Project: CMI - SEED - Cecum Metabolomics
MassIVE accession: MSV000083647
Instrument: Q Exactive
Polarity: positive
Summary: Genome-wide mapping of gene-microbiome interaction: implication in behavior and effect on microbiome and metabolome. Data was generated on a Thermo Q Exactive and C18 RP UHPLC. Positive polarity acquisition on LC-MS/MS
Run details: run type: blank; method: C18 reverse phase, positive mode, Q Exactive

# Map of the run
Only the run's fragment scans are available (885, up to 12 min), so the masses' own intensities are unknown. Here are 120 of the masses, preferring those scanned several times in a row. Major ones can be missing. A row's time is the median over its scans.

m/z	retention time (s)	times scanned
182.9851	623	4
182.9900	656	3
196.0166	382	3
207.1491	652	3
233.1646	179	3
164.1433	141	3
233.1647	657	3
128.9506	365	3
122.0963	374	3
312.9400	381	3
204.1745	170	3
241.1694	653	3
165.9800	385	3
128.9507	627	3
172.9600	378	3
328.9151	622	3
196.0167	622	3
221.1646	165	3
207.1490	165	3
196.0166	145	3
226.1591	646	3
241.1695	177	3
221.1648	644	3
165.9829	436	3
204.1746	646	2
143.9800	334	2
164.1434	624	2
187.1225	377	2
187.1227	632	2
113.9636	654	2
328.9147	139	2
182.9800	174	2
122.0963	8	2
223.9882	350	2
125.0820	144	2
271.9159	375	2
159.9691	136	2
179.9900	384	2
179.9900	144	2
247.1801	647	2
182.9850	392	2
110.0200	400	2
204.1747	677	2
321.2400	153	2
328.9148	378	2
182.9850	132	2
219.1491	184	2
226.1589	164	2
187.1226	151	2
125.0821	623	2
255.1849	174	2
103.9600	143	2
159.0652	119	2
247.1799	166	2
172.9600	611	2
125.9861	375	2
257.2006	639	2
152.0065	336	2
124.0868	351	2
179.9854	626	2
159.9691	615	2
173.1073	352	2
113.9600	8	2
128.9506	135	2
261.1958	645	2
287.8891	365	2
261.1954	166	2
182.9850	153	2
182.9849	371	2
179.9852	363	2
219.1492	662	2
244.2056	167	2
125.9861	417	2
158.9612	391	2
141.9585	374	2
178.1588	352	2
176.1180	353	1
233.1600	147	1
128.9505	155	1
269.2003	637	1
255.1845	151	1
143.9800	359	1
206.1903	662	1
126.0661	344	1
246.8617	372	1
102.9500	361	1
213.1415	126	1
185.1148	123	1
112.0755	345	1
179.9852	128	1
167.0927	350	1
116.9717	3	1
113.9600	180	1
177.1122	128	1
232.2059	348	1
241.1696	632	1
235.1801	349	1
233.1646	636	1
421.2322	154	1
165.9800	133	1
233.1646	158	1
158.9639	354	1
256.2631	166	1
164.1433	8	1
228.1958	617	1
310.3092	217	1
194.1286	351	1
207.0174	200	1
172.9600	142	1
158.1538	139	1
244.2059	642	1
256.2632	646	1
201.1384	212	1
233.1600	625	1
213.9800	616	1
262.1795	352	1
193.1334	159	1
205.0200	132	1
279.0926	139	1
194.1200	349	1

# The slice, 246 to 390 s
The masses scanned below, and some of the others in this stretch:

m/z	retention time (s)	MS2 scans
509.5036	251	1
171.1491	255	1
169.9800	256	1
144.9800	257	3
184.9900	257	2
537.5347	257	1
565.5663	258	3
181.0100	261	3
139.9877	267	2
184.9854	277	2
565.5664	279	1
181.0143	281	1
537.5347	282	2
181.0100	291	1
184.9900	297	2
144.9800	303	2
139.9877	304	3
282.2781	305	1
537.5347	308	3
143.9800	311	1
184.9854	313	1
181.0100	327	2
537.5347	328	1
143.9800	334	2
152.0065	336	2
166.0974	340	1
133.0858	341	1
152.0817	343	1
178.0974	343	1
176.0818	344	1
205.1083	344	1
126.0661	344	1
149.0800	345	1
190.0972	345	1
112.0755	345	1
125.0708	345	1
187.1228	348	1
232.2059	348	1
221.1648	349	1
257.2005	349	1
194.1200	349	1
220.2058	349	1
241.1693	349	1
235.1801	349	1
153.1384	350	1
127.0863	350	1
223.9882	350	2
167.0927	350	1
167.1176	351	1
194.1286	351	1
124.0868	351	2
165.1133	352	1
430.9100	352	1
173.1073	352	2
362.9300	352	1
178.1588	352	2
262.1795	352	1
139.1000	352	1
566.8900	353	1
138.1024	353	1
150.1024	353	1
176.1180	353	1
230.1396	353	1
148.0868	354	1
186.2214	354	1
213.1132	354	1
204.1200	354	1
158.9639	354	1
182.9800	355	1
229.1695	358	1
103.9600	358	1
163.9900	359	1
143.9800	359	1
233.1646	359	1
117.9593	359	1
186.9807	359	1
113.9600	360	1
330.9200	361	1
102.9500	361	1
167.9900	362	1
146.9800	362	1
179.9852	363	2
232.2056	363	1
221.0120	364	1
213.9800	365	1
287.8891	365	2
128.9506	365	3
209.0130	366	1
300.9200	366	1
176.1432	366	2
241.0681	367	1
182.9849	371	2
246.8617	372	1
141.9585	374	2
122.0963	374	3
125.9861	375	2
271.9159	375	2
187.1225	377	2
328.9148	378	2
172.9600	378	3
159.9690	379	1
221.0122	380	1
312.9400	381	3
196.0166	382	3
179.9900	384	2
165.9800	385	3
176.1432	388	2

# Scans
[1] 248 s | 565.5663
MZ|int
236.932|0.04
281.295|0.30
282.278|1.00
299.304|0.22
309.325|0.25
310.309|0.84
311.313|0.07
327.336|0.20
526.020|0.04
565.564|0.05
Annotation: Likely formula C36H72N2O2 ([M+H]+, ion C36H73N2O2+). Likely class: Fatty Acyls.
Assigned peaks: 281.295 C18H37N2+; 282.278 C18H36NO+; 299.304 C18H39N2O+; 309.325 C20H41N2+; 310.309 C20H40NO+; 327.336 C20H43N2O+; 565.564 precursor
Ranked candidates for C36H72N2O2 [M+H]+: N-[2-(hexadecanoylamino)ethyl]octadecanamide, CCCCCCCCCCCCCCCCCC(=O)NCCNC(=O)CCCCCCCCCCCCCCC 0.57; none of these 0.43

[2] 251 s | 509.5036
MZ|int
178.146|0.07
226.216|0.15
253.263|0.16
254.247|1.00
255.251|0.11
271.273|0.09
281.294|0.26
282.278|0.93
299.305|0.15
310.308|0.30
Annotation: [M+H]+ of C32H64N2O2; a weak lead is N-[2-(tetradecanoylamino)ethyl]hexadecanamide, CCCCCCCCCCCCCCCC(=O)NCCNC(=O)CCCCCCCCCCCCC or something close to it.
Assigned peaks: 226.216 C14H28NO+; 253.263 C16H33N2+; 254.247 C16H32NO+; 281.294 C18H37N2+; 282.278 C18H36NO+; 299.305 C18H39N2O+
Ranked candidates for C32H64N2O2 [M+H]+: N-[2-(tetradecanoylamino)ethyl]hexadecanamide, CCCCCCCCCCCCCCCC(=O)NCCNC(=O)CCCCCCCCCCCCC 0.41; none of these 0.59

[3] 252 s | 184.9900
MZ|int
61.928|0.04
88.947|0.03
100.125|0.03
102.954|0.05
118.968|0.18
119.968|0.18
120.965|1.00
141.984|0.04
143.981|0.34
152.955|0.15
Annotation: Reads as inorganic or metal-containing ion.

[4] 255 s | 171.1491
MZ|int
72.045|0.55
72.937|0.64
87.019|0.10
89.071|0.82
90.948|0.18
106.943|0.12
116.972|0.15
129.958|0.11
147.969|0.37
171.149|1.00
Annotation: The ion is C9H19N2O+. This scan alone may not settle the call.

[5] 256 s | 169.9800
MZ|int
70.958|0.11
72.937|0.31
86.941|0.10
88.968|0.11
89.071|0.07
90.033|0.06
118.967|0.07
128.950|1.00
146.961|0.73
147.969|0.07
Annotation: Reads as inorganic or metal-containing ion.

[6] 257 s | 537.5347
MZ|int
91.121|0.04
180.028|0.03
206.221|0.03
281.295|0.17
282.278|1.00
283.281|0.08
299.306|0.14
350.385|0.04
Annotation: Likely formula C34H68N2O2 ([M+H]+, ion C34H69N2O2+).
Assigned peaks: 281.295 C18H37N2+; 282.278 C18H36NO+; 299.306 C18H39N2O+
Ranked candidates for C34H68N2O2 [M+H]+: N-[2-(hexadecanoylamino)ethyl]hexadecanamide, CCCCCCCCCCCCCCCC(=O)NCCNC(=O)CCCCCCCCCCCCCCC 0.58; none of these 0.42

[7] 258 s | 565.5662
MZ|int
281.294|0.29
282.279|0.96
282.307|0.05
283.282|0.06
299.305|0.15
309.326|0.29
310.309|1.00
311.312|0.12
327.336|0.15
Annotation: Likely formula C36H72N2O2 ([M+H]+, ion C36H73N2O2+).
Assigned peaks: 281.294 C18H37N2+; 282.279 C18H36NO+; 299.305 C18H39N2O+; 309.326 C20H41N2+; 310.309 C20H40NO+; 327.336 C20H43N2O+
Ranked candidates for C36H72N2O2 [M+H]+: N-[2-(hexadecanoylamino)ethyl]octadecanamide, CCCCCCCCCCCCCCCCCC(=O)NCCNC(=O)CCCCCCCCCCCCCCC 0.57; none of these 0.43

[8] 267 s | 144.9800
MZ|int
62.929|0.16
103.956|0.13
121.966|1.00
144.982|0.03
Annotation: Reads as inorganic or metal-containing ion. This scan alone may not settle the call.

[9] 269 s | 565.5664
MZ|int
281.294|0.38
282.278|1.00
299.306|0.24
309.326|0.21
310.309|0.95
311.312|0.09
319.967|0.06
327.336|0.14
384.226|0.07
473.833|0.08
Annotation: Likely formula C36H72N2O2 ([M+H]+, ion C36H73N2O2+).
Assigned peaks: 281.294 C18H37N2+; 282.278 C18H36NO+; 299.306 C18H39N2O+; 309.326 C20H41N2+; 327.336 C20H43N2O+
Ranked candidates for C36H72N2O2 [M+H]+: N-[2-(hexadecanoylamino)ethyl]octadecanamide, CCCCCCCCCCCCCCCCCC(=O)NCCNC(=O)CCCCCCCCCCCCCCC 0.56; none of these 0.44

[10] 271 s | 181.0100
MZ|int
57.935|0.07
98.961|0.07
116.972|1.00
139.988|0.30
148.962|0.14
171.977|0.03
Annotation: Reads as inorganic or metal-containing ion.

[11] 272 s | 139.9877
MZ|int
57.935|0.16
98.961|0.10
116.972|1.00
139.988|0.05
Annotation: Reads as inorganic or metal-containing ion.

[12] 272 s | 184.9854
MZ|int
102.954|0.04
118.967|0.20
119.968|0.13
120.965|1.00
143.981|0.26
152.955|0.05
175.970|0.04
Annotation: Reads as inorganic or metal-containing ion.

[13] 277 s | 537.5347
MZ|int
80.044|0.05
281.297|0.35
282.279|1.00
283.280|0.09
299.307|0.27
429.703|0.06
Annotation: Likely formula C34H68N2O2 ([M+H]+, ion C34H69N2O2+).
Assigned peaks: 282.279 C18H36NO+; 299.307 C18H39N2O+
Ranked candidates for C34H68N2O2 [M+H]+: N-[2-(hexadecanoylamino)ethyl]hexadecanamide, CCCCCCCCCCCCCCCC(=O)NCCNC(=O)CCCCCCCCCCCCCCC 0.58; none of these 0.42

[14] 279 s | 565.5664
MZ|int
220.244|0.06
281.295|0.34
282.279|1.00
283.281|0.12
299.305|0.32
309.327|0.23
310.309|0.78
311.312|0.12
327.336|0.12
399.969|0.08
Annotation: Likely formula C36H72N2O2 ([M+H]+, ion C36H73N2O2+).
Assigned peaks: 281.295 C18H37N2+; 282.279 C18H36NO+; 299.305 C18H39N2O+; 309.327 C20H41N2+; 310.309 C20H40NO+; 327.336 C20H43N2O+
Ranked candidates for C36H72N2O2 [M+H]+: N-[2-(hexadecanoylamino)ethyl]octadecanamide, CCCCCCCCCCCCCCCCCC(=O)NCCNC(=O)CCCCCCCCCCCCCCC 0.57; none of these 0.43

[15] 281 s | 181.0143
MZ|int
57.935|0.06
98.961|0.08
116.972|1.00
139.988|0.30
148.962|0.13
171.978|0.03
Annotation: Reads as inorganic or metal-containing ion.

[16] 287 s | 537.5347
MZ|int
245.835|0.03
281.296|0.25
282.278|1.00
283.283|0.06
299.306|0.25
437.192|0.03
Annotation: Likely formula C34H68N2O2 ([M+H]+, ion C34H69N2O2+).
Assigned peaks: 281.296 C18H37N2+; 282.278 C18H36NO+; 299.306 C18H39N2O+
Ranked candidates for C34H68N2O2 [M+H]+: N-[2-(hexadecanoylamino)ethyl]hexadecanamide, CCCCCCCCCCCCCCCC(=O)NCCNC(=O)CCCCCCCCCCCCCCC 0.58; none of these 0.42

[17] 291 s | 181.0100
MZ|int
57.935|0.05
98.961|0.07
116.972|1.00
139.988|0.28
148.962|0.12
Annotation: Reads as inorganic or metal-containing ion.

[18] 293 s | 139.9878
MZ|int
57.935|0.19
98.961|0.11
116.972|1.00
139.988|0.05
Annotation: Reads as inorganic or metal-containing ion.

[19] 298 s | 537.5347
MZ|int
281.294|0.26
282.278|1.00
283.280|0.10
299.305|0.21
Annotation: Likely formula C34H68N2O2 ([M+H]+, ion C34H69N2O2+).
Assigned peaks: 281.294 C18H37N2+; 282.278 C18H36NO+; 299.305 C18H39N2O+
Ranked candidates for C34H68N2O2 [M+H]+: N-[2-(hexadecanoylamino)ethyl]hexadecanamide, CCCCCCCCCCCCCCCC(=O)NCCNC(=O)CCCCCCCCCCCCCCC 0.58; none of these 0.42

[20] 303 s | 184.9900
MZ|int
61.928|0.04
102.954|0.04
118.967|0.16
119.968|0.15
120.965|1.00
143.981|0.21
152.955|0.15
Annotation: Reads as inorganic or metal-containing ion.

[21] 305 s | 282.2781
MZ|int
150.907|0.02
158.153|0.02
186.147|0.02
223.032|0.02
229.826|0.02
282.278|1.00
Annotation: Tentative composition C18H36NO+. This scan alone may not settle the call.

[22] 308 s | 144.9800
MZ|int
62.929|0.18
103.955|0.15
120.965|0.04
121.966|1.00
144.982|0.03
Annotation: Reads as inorganic or metal-containing ion. This scan alone may not settle the call.

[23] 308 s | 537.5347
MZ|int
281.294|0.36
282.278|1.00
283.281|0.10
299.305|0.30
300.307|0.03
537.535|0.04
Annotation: Likely formula C34H68N2O2 ([M+H]+, ion C34H69N2O2+).
Assigned peaks: 281.294 C18H37N2+; 282.278 C18H36NO+; 299.305 C18H39N2O+; 537.535 precursor
Ranked candidates for C34H68N2O2 [M+H]+: N-[2-(hexadecanoylamino)ethyl]hexadecanamide, CCCCCCCCCCCCCCCC(=O)NCCNC(=O)CCCCCCCCCCCCCCC 0.58; none of these 0.42

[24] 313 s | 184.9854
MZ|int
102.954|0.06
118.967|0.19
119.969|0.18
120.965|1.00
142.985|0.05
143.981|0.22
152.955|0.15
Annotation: Reads as inorganic or metal-containing ion.

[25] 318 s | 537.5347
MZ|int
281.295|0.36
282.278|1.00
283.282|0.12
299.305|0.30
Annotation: Likely formula C34H68N2O2 ([M+H]+, ion C34H69N2O2+).
Assigned peaks: 281.295 C18H37N2+; 282.278 C18H36NO+; 299.305 C18H39N2O+
Ranked candidates for C34H68N2O2 [M+H]+: N-[2-(hexadecanoylamino)ethyl]hexadecanamide, CCCCCCCCCCCCCCCC(=O)NCCNC(=O)CCCCCCCCCCCCCCC 0.58; none of these 0.42

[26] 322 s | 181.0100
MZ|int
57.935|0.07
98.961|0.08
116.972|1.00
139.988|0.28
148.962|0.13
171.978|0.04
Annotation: Reads as inorganic or metal-containing ion.

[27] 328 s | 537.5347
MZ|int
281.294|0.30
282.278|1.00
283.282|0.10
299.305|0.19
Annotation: Likely formula C34H68N2O2 ([M+H]+, ion C34H69N2O2+).
Assigned peaks: 281.294 C18H37N2+; 282.278 C18H36NO+; 299.305 C18H39N2O+
Ranked candidates for C34H68N2O2 [M+H]+: N-[2-(hexadecanoylamino)ethyl]hexadecanamide, CCCCCCCCCCCCCCCC(=O)NCCNC(=O)CCCCCCCCCCCCCCC 0.58; none of these 0.42

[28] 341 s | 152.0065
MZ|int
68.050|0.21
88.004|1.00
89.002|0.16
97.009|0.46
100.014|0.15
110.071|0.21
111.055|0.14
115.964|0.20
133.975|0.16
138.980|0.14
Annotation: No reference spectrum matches. Formula: undetermined.

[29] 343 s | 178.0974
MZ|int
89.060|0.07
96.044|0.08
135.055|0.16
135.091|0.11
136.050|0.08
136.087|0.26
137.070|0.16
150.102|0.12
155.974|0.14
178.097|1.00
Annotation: The ion is C9H12N3O+.
Assigned peaks: 96.044 C5H6NO+ (C4H6N2 lost); 135.055 C7H7N2O+ (C2H5N lost); 135.091 C8H11N2+ (HNCO lost); 136.050 C6H6N3O+ (C3H6 lost); 136.087 C7H10N3+ (C2H2O lost); 137.070 C7H9N2O+ (C2H3N lost); 150.102 C8H12N3+ (CO lost); 178.097 precursor

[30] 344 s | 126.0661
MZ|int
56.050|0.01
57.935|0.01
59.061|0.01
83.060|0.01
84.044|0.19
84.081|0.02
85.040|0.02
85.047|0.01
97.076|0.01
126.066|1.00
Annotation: [M+H]+ of C5H7N3O; best candidate, uncertain: 2-amino-4-hydroxy-6-methylpyrimidine, Cc1cc(O)nc(N)n1.
Assigned peaks: 56.050 C3H6N+ (C2H2N2O lost); 59.061 C2H7N2+ (C3HNO lost); 83.060 C4H7N2+ (HNCO lost); 84.044 C4H6NO+ (CH2N2 lost); 85.040 C3H5N2O+ (C2H3N lost); 126.066 precursor
Ranked candidates for C5H7N3O [M+H]+: 2-amino-4-hydroxy-6-methylpyrimidine, Cc1cc(O)nc(N)n1 0.69; none of these 0.31

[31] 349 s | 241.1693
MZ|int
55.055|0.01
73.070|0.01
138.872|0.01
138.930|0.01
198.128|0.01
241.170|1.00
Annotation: Likely formula C16H20N2 ([M+H]+, ion C16H21N2+).

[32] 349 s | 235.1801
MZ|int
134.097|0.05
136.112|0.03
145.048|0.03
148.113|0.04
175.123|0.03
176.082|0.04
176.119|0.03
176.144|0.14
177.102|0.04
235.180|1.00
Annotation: Tentative composition C14H23N2O+.
Assigned peaks: 134.097 C9H12N+ (C5H11NO lost); 136.112 C9H14N+ (C5H9NO lost); 148.113 C10H14N+ (C4H9NO lost); 175.123 C11H15N2+ (C3H8O lost); 176.119 C12H16O+•; 176.144 C12H18N+ (C2H5NO lost); 177.102 C10H13N2O+ (C4H10 lost); 235.180 precursor

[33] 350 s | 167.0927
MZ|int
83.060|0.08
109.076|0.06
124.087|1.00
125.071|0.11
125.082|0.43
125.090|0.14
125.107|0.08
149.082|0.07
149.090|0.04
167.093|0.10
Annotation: The ion is C7H11N4O+.
Assigned peaks: 83.060 C4H7N2+ (C3H4N2O lost); 109.076 C6H9N2+ (CH2N2O lost); 124.087 C6H10N3+ (HNCO lost); 125.071 C6H9N2O+ (CH2N2 lost); 125.082 C5H9N4+ (C2H2O lost); 149.082 C7H9N4+ (H2O lost); 167.093 precursor

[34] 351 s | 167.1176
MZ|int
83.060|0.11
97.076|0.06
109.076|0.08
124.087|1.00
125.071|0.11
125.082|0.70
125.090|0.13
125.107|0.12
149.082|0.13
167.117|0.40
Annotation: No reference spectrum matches. Formula: undetermined. Mass differences fit C2H2O to 125.107, C3H6 to 125.071.

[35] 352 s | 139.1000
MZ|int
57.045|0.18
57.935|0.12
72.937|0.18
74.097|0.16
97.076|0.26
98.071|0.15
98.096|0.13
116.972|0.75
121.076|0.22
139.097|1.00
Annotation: Likely formula C6H10N4 ([M+H]+, ion C6H11N4+).

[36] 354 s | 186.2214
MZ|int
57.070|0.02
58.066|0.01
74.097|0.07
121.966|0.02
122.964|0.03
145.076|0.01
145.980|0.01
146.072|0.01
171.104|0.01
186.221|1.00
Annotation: The ion is C12H28N+. Likely class: Organonitrogen compounds.
Assigned peaks: 57.070 C4H9+ (C8H19N lost); 58.066 C3H8N+ (C9H20 lost); 74.097 C4H12N+ (C8H16 lost); 186.221 precursor

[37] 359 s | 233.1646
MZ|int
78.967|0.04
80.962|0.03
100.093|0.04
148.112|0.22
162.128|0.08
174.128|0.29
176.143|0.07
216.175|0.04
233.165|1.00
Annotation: Likely formula C14H20N2O ([M+H]+, ion C14H21N2O+).
Assigned peaks: 148.112 C10H14N+ (C4H7NO lost); 162.128 C11H16N+ (C3H5NO lost); 174.128 C12H16N+ (C2H5NO lost); 176.143 C12H18N+ (C2H3NO lost); 233.165 precursor

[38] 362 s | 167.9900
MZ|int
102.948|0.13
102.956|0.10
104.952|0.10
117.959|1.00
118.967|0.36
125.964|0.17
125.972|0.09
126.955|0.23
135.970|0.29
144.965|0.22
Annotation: Reads as inorganic or metal-containing ion.

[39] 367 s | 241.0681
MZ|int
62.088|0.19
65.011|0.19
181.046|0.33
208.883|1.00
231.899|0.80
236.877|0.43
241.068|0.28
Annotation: The ion is C9H14NaO6+.

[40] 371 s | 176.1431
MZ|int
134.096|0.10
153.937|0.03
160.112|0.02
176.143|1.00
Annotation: The ion is C12H18N+.
Assigned peaks: 134.096 C9H12N+ (C3H6 lost); 160.112 C11H14N+ (CH4 lost); 176.143 precursor

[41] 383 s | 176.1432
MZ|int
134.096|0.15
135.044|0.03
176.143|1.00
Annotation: The ion is C12H18N+.
Assigned peaks: 134.096 C9H12N+ (C3H6 lost); 176.143 precursor

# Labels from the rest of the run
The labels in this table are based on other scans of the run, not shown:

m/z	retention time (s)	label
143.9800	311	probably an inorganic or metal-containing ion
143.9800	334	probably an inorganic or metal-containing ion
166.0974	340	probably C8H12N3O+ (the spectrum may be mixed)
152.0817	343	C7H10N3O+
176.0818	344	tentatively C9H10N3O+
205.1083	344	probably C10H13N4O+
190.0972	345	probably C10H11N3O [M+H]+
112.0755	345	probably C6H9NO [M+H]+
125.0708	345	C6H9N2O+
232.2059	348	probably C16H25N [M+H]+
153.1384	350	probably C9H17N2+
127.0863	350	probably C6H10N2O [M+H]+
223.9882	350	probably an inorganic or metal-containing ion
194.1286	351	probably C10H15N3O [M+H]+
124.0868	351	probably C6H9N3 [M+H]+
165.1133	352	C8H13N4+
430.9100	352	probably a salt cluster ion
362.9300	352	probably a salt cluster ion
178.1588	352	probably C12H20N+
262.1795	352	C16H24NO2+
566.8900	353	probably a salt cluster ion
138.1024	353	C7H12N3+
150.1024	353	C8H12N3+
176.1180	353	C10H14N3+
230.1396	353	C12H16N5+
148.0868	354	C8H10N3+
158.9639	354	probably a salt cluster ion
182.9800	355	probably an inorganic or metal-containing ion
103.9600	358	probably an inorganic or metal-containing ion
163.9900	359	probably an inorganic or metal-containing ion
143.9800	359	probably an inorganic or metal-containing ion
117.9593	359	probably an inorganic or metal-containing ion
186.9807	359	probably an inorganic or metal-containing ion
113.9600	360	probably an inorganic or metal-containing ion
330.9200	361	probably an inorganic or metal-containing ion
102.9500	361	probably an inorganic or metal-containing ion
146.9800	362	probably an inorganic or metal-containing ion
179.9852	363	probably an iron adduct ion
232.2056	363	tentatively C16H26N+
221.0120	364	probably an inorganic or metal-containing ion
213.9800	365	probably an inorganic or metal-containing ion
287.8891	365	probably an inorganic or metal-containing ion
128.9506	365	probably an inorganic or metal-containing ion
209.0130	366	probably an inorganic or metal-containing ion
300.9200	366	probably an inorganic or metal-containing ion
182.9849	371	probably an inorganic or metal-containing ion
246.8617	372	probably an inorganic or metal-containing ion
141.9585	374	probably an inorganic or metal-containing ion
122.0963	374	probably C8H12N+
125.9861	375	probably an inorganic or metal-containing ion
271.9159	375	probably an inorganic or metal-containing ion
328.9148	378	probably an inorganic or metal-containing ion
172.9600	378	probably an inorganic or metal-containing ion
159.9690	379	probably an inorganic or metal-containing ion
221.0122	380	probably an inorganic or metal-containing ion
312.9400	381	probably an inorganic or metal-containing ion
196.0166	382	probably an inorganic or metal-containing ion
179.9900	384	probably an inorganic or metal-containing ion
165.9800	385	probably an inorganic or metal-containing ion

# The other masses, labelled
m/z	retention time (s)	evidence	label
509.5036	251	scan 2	tentatively N-[2-(tetradecanoylamino)ethyl]hexadecanamide or an isomer, C32H64N2O2 [M+H]+, usually a lab contaminant
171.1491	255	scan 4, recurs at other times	probably C9H19N2O+ (perhaps background, or a peak's tail)
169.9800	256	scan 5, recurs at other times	probably an inorganic or metal-containing ion (perhaps background, or a peak's tail)
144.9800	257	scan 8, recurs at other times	probably an inorganic or metal-containing ion (perhaps background, or a peak's tail)
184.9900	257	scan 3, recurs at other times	probably an inorganic or metal-containing ion (perhaps background, or a peak's tail)
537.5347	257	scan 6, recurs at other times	probably C34H68N2O2 [M+H]+ (perhaps background, or a peak's tail)
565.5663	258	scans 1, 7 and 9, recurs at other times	probably C36H72N2O2 [M+H]+ (perhaps background, or a peak's tail)
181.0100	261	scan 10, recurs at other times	probably an inorganic or metal-containing ion (perhaps background, or a peak's tail)
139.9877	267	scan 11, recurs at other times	probably an inorganic or metal-containing ion (perhaps background, or a peak's tail)
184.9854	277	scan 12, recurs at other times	probably an inorganic or metal-containing ion (perhaps background, or a peak's tail)
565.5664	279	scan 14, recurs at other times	probably C36H72N2O2 [M+H]+ (perhaps background, or a peak's tail)
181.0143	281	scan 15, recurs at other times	probably an inorganic or metal-containing ion (perhaps background, or a peak's tail)
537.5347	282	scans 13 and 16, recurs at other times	probably C34H68N2O2 [M+H]+ (perhaps background, or a peak's tail)
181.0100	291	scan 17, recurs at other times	probably an inorganic or metal-containing ion (perhaps background, or a peak's tail)
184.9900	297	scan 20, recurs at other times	probably an inorganic or metal-containing ion (perhaps background, or a peak's tail)
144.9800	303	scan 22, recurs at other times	probably an inorganic or metal-containing ion (perhaps background, or a peak's tail)
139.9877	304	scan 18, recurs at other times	probably an inorganic or metal-containing ion (perhaps background, or a peak's tail)
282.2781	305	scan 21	tentatively C18H36NO+
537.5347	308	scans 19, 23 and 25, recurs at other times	probably C34H68N2O2 [M+H]+ (perhaps background, or a peak's tail)
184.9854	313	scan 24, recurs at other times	probably an inorganic or metal-containing ion (perhaps background, or a peak's tail)
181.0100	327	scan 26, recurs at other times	probably an inorganic or metal-containing ion (perhaps background, or a peak's tail)
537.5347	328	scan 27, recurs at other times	probably C34H68N2O2 [M+H]+ (perhaps background, or a peak's tail)
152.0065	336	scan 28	not assigned
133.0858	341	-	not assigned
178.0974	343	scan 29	C9H12N3O+
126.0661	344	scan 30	tentatively 2-amino-4-hydroxy-6-methylpyrimidine, C5H7N3O [M+H]+
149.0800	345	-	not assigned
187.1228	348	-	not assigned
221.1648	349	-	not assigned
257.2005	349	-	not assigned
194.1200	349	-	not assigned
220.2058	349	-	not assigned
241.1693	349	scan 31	probably C16H20N2 [M+H]+
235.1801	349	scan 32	tentatively C14H23N2O+
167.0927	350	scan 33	C7H11N4O+
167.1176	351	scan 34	not assigned
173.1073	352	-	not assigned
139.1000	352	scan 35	probably C6H10N4 [M+H]+
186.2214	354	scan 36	C12H28N+
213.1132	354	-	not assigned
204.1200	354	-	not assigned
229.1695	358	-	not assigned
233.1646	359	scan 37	probably C14H20N2O [M+H]+
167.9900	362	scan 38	probably an inorganic or metal-containing ion
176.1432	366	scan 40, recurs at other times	C12H18N+ (perhaps background, or a peak's tail)
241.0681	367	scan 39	probably C9H14NaO6+
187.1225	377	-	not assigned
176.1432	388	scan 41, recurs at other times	C12H18N+ (perhaps background, or a peak's tail)